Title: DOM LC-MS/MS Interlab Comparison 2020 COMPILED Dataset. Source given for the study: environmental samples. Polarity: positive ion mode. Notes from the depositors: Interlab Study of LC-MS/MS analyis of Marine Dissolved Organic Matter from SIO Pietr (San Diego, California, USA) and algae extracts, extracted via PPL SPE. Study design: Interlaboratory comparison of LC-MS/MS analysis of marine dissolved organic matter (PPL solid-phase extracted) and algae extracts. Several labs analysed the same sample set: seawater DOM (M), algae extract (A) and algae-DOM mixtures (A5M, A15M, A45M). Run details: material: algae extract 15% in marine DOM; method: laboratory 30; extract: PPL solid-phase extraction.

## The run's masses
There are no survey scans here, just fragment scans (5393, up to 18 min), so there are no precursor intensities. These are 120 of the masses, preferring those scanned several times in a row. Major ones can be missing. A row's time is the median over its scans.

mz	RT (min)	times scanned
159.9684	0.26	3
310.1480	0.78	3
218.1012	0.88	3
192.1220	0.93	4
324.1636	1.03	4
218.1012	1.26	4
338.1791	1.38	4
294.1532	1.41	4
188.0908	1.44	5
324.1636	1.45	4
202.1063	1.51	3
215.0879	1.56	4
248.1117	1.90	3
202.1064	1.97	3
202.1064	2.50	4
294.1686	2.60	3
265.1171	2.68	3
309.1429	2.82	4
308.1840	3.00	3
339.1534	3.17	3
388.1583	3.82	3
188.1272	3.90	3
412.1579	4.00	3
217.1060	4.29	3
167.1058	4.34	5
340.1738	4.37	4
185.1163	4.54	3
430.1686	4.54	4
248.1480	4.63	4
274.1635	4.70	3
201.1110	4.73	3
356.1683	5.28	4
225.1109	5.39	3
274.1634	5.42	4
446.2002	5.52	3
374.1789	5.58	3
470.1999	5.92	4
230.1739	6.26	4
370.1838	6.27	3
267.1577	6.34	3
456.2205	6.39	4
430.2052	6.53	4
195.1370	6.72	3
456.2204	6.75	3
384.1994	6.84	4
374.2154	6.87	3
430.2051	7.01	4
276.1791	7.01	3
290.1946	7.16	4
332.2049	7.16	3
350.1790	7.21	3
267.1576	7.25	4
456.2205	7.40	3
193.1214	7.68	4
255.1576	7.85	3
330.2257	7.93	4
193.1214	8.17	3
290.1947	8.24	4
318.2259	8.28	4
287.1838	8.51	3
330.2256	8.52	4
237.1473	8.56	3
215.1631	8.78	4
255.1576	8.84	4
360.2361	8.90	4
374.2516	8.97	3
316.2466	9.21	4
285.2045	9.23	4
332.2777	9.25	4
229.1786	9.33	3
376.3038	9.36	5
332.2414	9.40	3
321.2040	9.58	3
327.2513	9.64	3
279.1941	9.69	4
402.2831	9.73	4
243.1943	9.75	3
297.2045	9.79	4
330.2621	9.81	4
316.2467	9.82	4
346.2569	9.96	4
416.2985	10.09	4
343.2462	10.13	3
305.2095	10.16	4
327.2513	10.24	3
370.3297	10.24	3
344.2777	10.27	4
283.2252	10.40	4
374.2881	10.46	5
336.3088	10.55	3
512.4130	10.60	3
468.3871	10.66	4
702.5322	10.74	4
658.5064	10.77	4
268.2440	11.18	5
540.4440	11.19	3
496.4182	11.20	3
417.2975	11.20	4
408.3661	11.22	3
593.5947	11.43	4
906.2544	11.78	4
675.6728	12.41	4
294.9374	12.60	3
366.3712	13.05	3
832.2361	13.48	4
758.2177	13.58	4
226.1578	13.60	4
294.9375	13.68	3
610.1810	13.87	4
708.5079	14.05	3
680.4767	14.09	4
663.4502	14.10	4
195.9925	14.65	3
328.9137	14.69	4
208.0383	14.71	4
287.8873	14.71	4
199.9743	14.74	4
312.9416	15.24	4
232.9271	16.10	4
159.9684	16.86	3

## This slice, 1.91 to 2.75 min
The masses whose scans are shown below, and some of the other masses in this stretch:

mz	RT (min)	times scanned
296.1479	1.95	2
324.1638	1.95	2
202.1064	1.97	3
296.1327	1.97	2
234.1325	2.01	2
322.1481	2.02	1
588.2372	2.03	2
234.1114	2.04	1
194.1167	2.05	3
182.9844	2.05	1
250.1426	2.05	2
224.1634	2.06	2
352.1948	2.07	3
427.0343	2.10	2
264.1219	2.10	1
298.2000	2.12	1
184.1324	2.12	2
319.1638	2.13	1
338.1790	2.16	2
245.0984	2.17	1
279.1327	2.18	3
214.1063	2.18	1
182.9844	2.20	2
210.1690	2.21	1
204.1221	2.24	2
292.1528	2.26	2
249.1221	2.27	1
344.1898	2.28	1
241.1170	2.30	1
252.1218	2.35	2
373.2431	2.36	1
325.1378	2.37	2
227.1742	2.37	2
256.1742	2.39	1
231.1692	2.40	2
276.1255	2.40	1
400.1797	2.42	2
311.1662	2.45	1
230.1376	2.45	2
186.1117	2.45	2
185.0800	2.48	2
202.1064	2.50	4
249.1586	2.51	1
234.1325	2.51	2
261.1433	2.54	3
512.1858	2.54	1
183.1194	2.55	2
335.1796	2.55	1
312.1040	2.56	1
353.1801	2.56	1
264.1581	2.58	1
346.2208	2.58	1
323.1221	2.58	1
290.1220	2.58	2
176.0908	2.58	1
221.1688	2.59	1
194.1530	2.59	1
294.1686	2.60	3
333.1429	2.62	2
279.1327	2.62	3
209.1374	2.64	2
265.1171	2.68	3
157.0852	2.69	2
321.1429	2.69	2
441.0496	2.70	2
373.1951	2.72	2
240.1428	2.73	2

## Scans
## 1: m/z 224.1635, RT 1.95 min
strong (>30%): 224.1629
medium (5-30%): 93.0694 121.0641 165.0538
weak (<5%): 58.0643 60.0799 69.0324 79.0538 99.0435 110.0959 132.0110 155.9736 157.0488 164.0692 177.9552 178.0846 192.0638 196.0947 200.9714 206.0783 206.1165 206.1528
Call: Best ion formula, uncertain: C13H22NO2+. Estimated probability 0.88.
Peak formulas, by exact mass: 58.0643: C3H8N+ loss of C10H14O2 | 60.0799: C3H10N+ loss of C10H12O2 | 69.0324: C4H5O+ loss of C9H17NO | 79.0538: C6H7+ loss of C7H15NO2 | 93.0694: C7H9+ loss of C6H13NO2 | 99.0435: C5H7O2+ loss of C8H15N | 110.0959: C7H12N+ loss of C6H10O2 | 121.0641: C8H9O+ loss of C5H13NO | 206.1528: C13H20NO+ loss of H2O | 224.1629: precursor

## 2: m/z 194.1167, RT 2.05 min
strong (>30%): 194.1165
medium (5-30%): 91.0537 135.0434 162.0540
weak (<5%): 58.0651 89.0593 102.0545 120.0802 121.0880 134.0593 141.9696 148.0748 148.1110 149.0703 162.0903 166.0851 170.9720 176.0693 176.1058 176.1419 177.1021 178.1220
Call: C11H16NO2+; most likely C11H15NO2 as [M+H]+. No structure assigned. Estimated probability 0.82.
Peak formulas, by exact mass: 58.0651: C3H8N+ loss of C8H8O2 | 91.0537: C7H7+ loss of C4H9NO2 | 102.0545: C4H8NO2+ loss of C7H8 | 120.0802: C8H10N+ loss of C3H6O2 | 121.0880: C8H11N+• | 134.0593: C8H8NO+ loss of C3H8O | 135.0434: C8H7O2+ loss of C3H9N | 148.0748: C9H10NO+ loss of C2H6O | 148.1110: C10H14N+ loss of CH2O2 | 162.0903: C10H12NO+ loss of CH4O | 166.0851: C9H12NO2+ loss of C2H4 | 176.1058: C11H14NO+ loss of H2O | 194.1165: precursor

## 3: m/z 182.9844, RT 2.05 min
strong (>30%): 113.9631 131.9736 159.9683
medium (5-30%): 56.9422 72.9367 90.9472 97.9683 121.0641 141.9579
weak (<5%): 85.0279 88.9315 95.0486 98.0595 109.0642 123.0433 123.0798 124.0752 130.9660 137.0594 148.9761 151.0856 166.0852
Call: Likely inorganic or metal-containing ion. Estimated probability 0.80.

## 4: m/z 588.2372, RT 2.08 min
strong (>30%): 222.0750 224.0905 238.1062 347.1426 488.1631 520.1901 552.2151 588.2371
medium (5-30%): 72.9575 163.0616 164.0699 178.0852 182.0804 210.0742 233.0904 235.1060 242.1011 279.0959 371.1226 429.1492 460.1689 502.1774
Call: Mass differences fit 2 H2O to 552.2151. Candidate ion formulas, none certain: C25H38N3O13+, score 0.37.

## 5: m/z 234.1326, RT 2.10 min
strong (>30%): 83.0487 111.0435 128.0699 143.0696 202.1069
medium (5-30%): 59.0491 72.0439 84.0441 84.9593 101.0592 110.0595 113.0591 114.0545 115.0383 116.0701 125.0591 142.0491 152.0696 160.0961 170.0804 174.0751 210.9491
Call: Best ion formula, uncertain: C10H20NO5+. Estimated probability 0.84.
Peak formulas, by exact mass: 59.0491: C3H7O+ loss of C7H13NO4 | 72.0439: C3H6NO+ loss of C7H14O4 | 83.0487: C5H7O+ loss of C5H13NO4 | 84.0441: C4H6NO+ loss of C6H14O4 | 101.0592: C5H9O2+ loss of C5H11NO3 | 110.0595: C6H8NO+ | 111.0435: C6H7O2+ | 113.0591: C6H9O2+ loss of C4H11NO3 | 114.0545: C5H8NO2+ loss of C5H12O3 | 115.0383: C5H7O3+ loss of C5H13NO2 | 116.0701: C5H10NO2+ loss of C5H10O3 | 125.0591: C7H9O2+ | 128.0699: C6H10NO2+ loss of C4H10O3 | 143.0696: C7H11O3+ loss of C3H9NO2 | 152.0696: C8H10NO2+ | 160.0961: C7H14NO3+ loss of C3H6O2 | 170.0804: C8H12NO3+ | 174.0751: C7H12NO4+ loss of C3H8O | 202.1069: C9H16NO4+ loss of CH4O

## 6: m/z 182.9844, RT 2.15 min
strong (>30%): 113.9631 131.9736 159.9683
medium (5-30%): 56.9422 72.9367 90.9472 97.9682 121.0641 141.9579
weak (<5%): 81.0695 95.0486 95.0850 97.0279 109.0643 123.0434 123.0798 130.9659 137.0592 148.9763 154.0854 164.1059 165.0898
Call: Likely inorganic or metal-containing ion. Estimated probability 0.80.

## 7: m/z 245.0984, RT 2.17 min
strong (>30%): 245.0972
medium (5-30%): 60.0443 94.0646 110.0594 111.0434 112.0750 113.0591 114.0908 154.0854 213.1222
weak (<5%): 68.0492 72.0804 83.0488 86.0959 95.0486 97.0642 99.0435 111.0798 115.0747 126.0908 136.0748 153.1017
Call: Fragments with one fitting formula: 154.0854 C8H12NO2+, 153.1017 C8H13N2O+, 136.0748 C8H10NO+, 126.0908 C7H12NO+, 115.0747 C6H11O2+, 114.0908 C6H12NO+, 112.0750 C6H10NO+, 110.0594 C6H8NO+, 95.0486 C6H7O+, 94.0646 C6H8N+, 86.0959 C5H12N+, 83.0488 C5H7O+.

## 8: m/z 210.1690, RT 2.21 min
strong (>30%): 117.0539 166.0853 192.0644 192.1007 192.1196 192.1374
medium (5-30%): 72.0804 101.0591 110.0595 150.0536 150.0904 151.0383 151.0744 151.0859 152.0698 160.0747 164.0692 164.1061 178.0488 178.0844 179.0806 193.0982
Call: Best ion formula, uncertain: C9H24NO4+. This spectrum alone may not be enough to confirm it.

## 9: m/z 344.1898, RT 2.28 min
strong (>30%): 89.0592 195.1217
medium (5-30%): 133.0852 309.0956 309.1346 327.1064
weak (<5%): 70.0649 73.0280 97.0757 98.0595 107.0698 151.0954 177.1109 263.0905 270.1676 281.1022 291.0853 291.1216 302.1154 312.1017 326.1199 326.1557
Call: C13H30NO9+; most likely C13H26O9 as [M+NH4]+. No structure assigned. Estimated probability 0.90. Likely class: Organooxygen compounds.
Peak formulas, by exact mass: 89.0592: C4H9O2+ | 133.0852: C6H13O3+ | 195.1217: C8H19O5+ loss of C5H11NO4
Chance of each structure for C13H26O9 [M+NH4]+: OCCOCCOCCOCCOC1OCC(O)C(O)C1O (in silico): 0.13 | OCCOCCOCCOCCOC1OC(CO)C(O)C1O (in silico): 0.04 | other: 0.83

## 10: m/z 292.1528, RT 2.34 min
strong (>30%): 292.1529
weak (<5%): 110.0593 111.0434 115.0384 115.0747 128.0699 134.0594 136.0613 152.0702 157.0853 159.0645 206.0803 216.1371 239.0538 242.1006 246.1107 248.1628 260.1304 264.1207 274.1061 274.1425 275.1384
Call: The ion is C16H22NO4+. Estimated probability 0.99.
Peak formulas, by exact mass: 110.0593: C6H8NO+ loss of C10H14O3 | 111.0434: C6H7O2+ loss of C10H15NO2 | 115.0384: C5H7O3+ loss of C11H15NO | 115.0747: C6H11O2+ loss of C10H11NO2 | 128.0699: C6H10NO2+ loss of C10H12O2 | 134.0594: C8H8NO+ loss of C8H14O3 | 152.0702: C8H10NO2+ loss of C8H12O2 | 157.0853: C8H13O3+ loss of C8H9NO | 159.0645: C7H11O4+ loss of C9H11N | 206.0803: C11H12NO3+ loss of C5H10O | 216.1371: C14H18NO+ loss of C2H4O3 | 246.1107: C14H16NO3+ loss of C2H6O | 248.1628: C15H22NO2+ loss of CO2 | 264.1207: C14H18NO4+ loss of C2H4 | 274.1425: C16H20NO3+ loss of H2O | 292.1529: precursor

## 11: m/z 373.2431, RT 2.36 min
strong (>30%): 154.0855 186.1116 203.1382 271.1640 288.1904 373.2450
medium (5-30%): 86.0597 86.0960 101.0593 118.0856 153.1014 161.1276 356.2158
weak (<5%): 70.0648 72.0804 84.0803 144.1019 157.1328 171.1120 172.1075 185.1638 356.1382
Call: C17H33N4O5+; most likely C17H32N4O5 as [M+H]+. No structure assigned. Estimated probability 0.86. Likely class: Carboxylic acids and derivatives.
Peak formulas, by exact mass: 72.0804: C4H10N+ | 84.0803: C5H10N+ | 86.0597: C4H8NO+ | 86.0960: C5H12N+ | 101.0593: C5H9O2+ | 118.0856: C5H12NO2+ | 153.1014: C8H13N2O+ | 154.0855: C8H12NO2+ | 161.1276: C7H17N2O2+ | 186.1116: C9H16NO3+ loss of C8H17N3O2 | 203.1382: C9H19N2O3+ loss of C8H14N2O2 | 271.1640: C13H23N2O4+ loss of C4H10N2O | 288.1904: C13H26N3O4+ loss of C4H7NO | 356.2158: C17H30N3O5+ loss of NH3 | 373.2450: precursor
Chance of each structure for C17H32N4O5 [M+H]+: COC(=O)CCCNC(=O)CCCNC(=O)CCCNC(=O)CCCN (in silico): 0.21 | other: 0.79

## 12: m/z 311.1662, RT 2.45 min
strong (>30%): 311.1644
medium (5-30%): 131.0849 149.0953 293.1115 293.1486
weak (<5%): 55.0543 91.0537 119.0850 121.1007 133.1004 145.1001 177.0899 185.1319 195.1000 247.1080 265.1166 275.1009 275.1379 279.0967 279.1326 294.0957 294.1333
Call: Fragments with one fitting formula: 149.0953 C10H13O+, 145.1001 C11H13+, 133.1004 C10H13+, 131.0849 C10H11+, 121.1007 C9H13+, 119.0850 C9H11+, 91.0537 C7H7+, 55.0543 C4H7+.

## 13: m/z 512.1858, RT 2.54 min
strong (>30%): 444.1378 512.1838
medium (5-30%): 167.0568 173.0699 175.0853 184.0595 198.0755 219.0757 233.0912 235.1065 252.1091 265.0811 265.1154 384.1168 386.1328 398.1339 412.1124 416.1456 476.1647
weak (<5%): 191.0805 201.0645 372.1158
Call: Likely calcium adduct ion: CaC18H36N2O12+. Estimated probability 0.55.

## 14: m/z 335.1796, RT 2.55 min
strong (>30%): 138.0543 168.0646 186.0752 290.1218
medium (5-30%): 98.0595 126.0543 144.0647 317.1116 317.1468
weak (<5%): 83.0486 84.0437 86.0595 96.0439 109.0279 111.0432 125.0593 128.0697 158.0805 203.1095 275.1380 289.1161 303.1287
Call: Best ion formula, uncertain: C14H27N2O7+. Estimated probability 0.77. Likely class: Organooxygen compounds.
Peak formulas, by exact mass: 98.0595: C5H8NO+ | 126.0543: C6H8NO2+ | 138.0543: C7H8NO2+ | 144.0647: C6H10NO3+ loss of C8H17NO4 | 168.0646: C8H10NO3+ | 186.0752: C8H12NO4+ loss of C6H15NO3 | 290.1218: C12H20NO7+ loss of C2H7N

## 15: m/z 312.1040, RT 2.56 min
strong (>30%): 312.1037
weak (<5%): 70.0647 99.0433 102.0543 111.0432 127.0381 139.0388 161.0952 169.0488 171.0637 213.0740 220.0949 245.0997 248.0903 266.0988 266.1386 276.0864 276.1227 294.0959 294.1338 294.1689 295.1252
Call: Best ion formula, uncertain: C12H19NNaO7+. This ion alone may not settle the call.

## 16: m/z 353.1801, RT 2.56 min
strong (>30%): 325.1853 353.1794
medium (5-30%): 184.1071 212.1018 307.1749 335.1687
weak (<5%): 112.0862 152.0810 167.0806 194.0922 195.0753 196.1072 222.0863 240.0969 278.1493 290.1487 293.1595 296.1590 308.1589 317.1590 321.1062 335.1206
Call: The ion is C16H25N4O5+. Estimated probability 1.00.
Peak formulas, by exact mass: 167.0806: C8H11N2O2+ loss of C8H14N2O3 | 184.1071: C8H14N3O2+ loss of C8H11NO3 | 194.0922: C9H12N3O2+ loss of C7H13NO3 | 195.0753: C9H11N2O3+ loss of C7H14N2O2 | 212.1018: C9H14N3O3+ loss of C7H11NO2 | 240.0969: C10H14N3O4+ loss of C6H11NO | 278.1493: C14H20N3O3+ loss of C2H5NO2 | 290.1487: C15H20N3O3+ loss of CH5NO2 | 296.1590: C14H22N3O4+ loss of C2H3NO | 307.1749: C15H23N4O3+ loss of CH2O2 | 308.1589: C15H22N3O4+ loss of CH3NO | 325.1853: C15H25N4O4+ loss of CO | 335.1687: C16H23N4O4+ loss of H2O | 353.1794: precursor

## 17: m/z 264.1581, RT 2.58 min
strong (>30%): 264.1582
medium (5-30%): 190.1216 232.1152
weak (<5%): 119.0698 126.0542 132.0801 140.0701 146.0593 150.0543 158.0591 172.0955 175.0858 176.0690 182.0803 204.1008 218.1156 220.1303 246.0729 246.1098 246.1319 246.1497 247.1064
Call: C15H22NO3+; most likely C15H21NO3 as [M+H]+. No structure assigned. Estimated probability 0.78.
Peak formulas, by exact mass: 119.0698: C5H11O3+ loss of C10H11N | 126.0542: C6H8NO2+ loss of C9H14O | 132.0801: C9H10N+ loss of C6H12O3 | 140.0701: C7H10NO2+ loss of C8H12O | 146.0593: C9H8NO+ loss of C6H14O2 | 150.0543: C8H8NO2+ loss of C7H14O | 172.0955: C8H14NO3+ loss of C7H8 | 176.0690: C10H10NO2+ loss of C5H12O | 182.0803: C9H12NO3+ loss of C6H10 | 190.1216: C12H16NO+ loss of C3H6O2 | 204.1008: C12H14NO2+ loss of C3H8O | 218.1156: C13H16NO2+ loss of C2H6O | 264.1582: precursor

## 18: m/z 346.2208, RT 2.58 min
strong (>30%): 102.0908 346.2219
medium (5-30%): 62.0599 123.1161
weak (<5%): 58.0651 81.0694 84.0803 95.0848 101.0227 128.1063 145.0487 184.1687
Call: The ion is C17H32NO6+. Estimated probability 0.99.
Peak formulas, by exact mass: 62.0599: C2H8NO+ | 81.0694: C6H9+ | 102.0908: C5H12NO+ | 123.1161: C9H15+ | 128.1063: C7H14NO+ | 346.2219: precursor

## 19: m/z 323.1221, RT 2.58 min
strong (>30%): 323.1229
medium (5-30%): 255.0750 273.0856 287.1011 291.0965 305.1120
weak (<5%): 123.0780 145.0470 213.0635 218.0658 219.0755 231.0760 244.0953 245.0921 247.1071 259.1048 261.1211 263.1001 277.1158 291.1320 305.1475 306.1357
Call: C15H19N2O6+; most likely C15H18N2O6 as [M+H]+. No structure assigned. Estimated probability 0.90.
Peak formulas, by exact mass: 219.0755: C11H11N2O3+ loss of C4H8O3 | 231.0760: C12H11N2O3+ loss of C3H8O3 | 255.0750: C14H11N2O3+ | 261.1211: C14H17N2O3+ loss of CH2O3 | 273.0856: C14H13N2O4+ | 277.1158: C14H17N2O4+ loss of CH2O2 | 287.1011: C15H15N2O4+ loss of 2 H2O | 291.0965: C14H15N2O5+ loss of CH4O | 305.1120: C15H17N2O5+ loss of H2O | 323.1229: precursor

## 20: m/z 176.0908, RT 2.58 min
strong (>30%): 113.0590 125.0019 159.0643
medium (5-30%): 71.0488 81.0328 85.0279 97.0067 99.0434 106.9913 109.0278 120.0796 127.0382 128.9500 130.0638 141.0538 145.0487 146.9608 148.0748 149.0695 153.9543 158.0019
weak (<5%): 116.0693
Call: Mass differences fit NH3 to 159.0643, CH5N to 145.0487, H2O + NH3 to 141.0538, C3H9NO2 to 85.0279. Fragments with one fitting formula: 159.0643 C7H11O4+, 145.0487 C6H9O4+, 113.0590 C6H9O2+, 99.0434 C5H7O2+, 85.0279 C4H5O2+, 71.0488 C4H7O+.

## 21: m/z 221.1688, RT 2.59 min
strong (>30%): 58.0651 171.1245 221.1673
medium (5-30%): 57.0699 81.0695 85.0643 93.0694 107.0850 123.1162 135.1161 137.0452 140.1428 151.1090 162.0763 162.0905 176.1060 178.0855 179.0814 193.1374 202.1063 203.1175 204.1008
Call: Fragments with one fitting formula: 58.0651 C3H8N+, 57.0699 C4H9+.

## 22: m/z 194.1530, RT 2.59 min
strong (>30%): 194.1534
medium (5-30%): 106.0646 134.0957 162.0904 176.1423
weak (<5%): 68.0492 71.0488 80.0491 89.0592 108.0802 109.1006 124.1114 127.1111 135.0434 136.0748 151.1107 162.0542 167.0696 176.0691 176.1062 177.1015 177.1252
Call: C12H20NO+; most likely C12H19NO as [M+H]+. No structure assigned. Estimated probability 0.89.
Peak formulas, by exact mass: 68.0492: C4H6N+ loss of C8H14O | 71.0488: C4H7O+ loss of C8H13N | 80.0491: C5H6N+ loss of C7H14O | 106.0646: C7H8N+ loss of C5H12O | 108.0802: C7H10N+ loss of C5H10O | 109.1006: C8H13+ loss of C4H7NO | 124.1114: C8H14N+ loss of C4H6O | 127.1111: C8H15O+ loss of C4H5N | 134.0957: C9H12N+ loss of C3H8O | 136.0748: C8H10NO+ loss of C4H10 | 151.1107: C10H15O+ loss of C2H5N | 176.1423: C12H18N+ loss of H2O | 194.1534: precursor

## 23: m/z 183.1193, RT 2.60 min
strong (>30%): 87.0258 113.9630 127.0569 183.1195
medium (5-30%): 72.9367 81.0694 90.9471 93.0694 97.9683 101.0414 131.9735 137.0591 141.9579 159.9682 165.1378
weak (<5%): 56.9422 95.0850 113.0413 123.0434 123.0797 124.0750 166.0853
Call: Best ion formula, uncertain: C11H19S+. A better scan would help confirm this. Much of the strong signal is not assigned to this ion.

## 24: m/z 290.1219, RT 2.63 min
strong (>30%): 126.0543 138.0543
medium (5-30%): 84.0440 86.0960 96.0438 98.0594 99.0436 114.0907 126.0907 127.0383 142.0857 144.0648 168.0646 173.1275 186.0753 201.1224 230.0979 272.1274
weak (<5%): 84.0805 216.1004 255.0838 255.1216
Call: The ion is C12H20NO7+. Estimated probability 1.00. Likely class: Organooxygen compounds.
Peak formulas, by exact mass: 84.0440: C4H6NO+ | 84.0805: C5H10N+ | 86.0960: C5H12N+ | 96.0438: C5H6NO+ loss of C7H14O6 | 98.0594: C5H8NO+ loss of C7H12O6 | 99.0436: C5H7O2+ loss of C7H13NO5 | 114.0907: C6H12NO+ loss of C6H8O6 | 126.0543: C6H8NO2+ loss of C6H12O5 | 126.0907: C7H12NO+ loss of C5H8O6 | 127.0383: C6H7O3+ loss of C6H13NO4 | 138.0543: C7H8NO2+ loss of C5H12O5 | 142.0857: C7H12NO2+ loss of C5H8O5 | 144.0648: C6H10NO3+ loss of C6H10O4 | 168.0646: C8H10NO3+ loss of C4H10O4 | 186.0753: C8H12NO4+ loss of C4H8O3
Chance of each structure for C12H19NO7 [M+H]+: C=C(C)C(=O)OC1OC(CO)C(O)C(O)C1NC(C)=O: 0.13 | CC(=O)N(C(=O)C1CC1)C1C(O)OC(CO)C(O)C1O (in silico): 0.04 | C=C(C)C(=O)OCC1OC(O)C(NC(C)=O)C(O)C1O: 0.03 | other: 0.80

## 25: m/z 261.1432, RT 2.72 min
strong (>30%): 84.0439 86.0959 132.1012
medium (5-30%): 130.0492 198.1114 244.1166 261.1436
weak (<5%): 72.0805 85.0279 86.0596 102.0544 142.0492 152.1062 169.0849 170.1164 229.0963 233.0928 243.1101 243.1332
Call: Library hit: gamma-Glutamylleucine; C11H20N2O5; [M+H]+; CC(C)CC(NC(=O)CCC(N)C(=O)O)C(=O)O. Isomers are not excluded.
Peak formulas, by exact mass: 84.0439: C4H6NO+ loss of C7H15NO4 | 86.0596: C4H8NO+ loss of C7H13NO4 | 86.0959: C5H12N+ loss of C6H9NO5 | 102.0544: C4H8NO2+ loss of C7H13NO3 | 130.0492: C5H8NO3+ loss of C6H13NO2 | 132.1012: C6H14NO2+ loss of C5H7NO3 | 142.0492: C6H8NO3+ loss of C5H13NO2 | 152.1062: C9H14NO+ loss of C2H7NO4 | 169.0849: C9H13O3+ loss of C2H8N2O2 | 170.1164: C9H16NO2+ loss of C2H5NO3 | 198.1114: C10H16NO3+ loss of CH5NO2 | 243.1332: C11H19N2O4+ loss of H2O | 244.1166: C11H18NO5+ loss of NH3 | 261.1436: precursor

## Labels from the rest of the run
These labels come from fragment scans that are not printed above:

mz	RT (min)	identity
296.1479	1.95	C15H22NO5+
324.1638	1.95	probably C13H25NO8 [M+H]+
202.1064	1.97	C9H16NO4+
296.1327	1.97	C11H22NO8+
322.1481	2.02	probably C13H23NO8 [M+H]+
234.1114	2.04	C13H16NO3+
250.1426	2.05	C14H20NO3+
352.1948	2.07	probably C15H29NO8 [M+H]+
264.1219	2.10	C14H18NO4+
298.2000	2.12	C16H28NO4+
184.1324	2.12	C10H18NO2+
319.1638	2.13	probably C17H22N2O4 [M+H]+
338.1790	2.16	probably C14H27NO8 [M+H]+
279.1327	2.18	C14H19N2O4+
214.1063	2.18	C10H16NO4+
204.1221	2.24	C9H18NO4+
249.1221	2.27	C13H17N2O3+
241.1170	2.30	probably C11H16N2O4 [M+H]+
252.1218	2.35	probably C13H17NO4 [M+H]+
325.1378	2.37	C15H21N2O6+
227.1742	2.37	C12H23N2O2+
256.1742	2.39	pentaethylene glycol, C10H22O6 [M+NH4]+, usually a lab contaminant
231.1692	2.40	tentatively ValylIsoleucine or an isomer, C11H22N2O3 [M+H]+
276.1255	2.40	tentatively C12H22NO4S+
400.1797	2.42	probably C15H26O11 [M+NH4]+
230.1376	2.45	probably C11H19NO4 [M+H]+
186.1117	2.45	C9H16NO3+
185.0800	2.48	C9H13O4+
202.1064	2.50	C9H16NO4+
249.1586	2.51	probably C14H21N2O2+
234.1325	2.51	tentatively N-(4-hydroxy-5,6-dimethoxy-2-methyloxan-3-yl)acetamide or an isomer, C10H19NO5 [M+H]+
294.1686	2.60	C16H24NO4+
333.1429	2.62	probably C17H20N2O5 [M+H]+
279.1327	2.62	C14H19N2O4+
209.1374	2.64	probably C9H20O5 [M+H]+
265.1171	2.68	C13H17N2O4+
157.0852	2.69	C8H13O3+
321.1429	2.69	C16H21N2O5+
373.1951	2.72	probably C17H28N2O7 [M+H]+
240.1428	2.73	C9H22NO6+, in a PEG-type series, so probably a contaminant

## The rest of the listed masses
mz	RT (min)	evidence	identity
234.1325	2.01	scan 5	tentatively C10H20NO5+
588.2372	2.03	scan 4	not assigned
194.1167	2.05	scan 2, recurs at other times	probably C11H15NO2 [M+H]+ (perhaps background, or a peak's tail)
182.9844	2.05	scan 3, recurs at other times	probably an inorganic or metal-containing ion (perhaps background, or a peak's tail)
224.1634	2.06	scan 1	tentatively C13H22NO2+
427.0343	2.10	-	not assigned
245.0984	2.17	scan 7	not assigned
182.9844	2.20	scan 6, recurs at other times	probably an inorganic or metal-containing ion (perhaps background, or a peak's tail)
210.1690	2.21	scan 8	tentatively C9H24NO4+
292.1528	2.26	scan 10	C16H22NO4+
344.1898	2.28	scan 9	probably C13H26O9 [M+NH4]+
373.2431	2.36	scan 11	probably C17H32N4O5 [M+H]+
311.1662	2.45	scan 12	not assigned
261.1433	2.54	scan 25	putatively gamma-Glutamylleucine or an isomer, C11H20N2O5 [M+H]+
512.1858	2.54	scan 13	probably a calcium adduct ion
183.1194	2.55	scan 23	tentatively C11H19S+ (the spectrum may be mixed)
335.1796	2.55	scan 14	tentatively C14H27N2O7+
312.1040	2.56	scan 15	tentatively C12H19NNaO7+
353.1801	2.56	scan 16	C16H25N4O5+
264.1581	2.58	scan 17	probably C15H21NO3 [M+H]+
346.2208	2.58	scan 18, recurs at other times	C17H32NO6+ (perhaps background, or a peak's tail)
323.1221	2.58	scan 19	probably C15H18N2O6 [M+H]+
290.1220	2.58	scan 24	C12H20NO7+
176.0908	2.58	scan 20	not assigned
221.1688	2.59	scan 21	not assigned
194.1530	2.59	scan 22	probably C12H19NO [M+H]+
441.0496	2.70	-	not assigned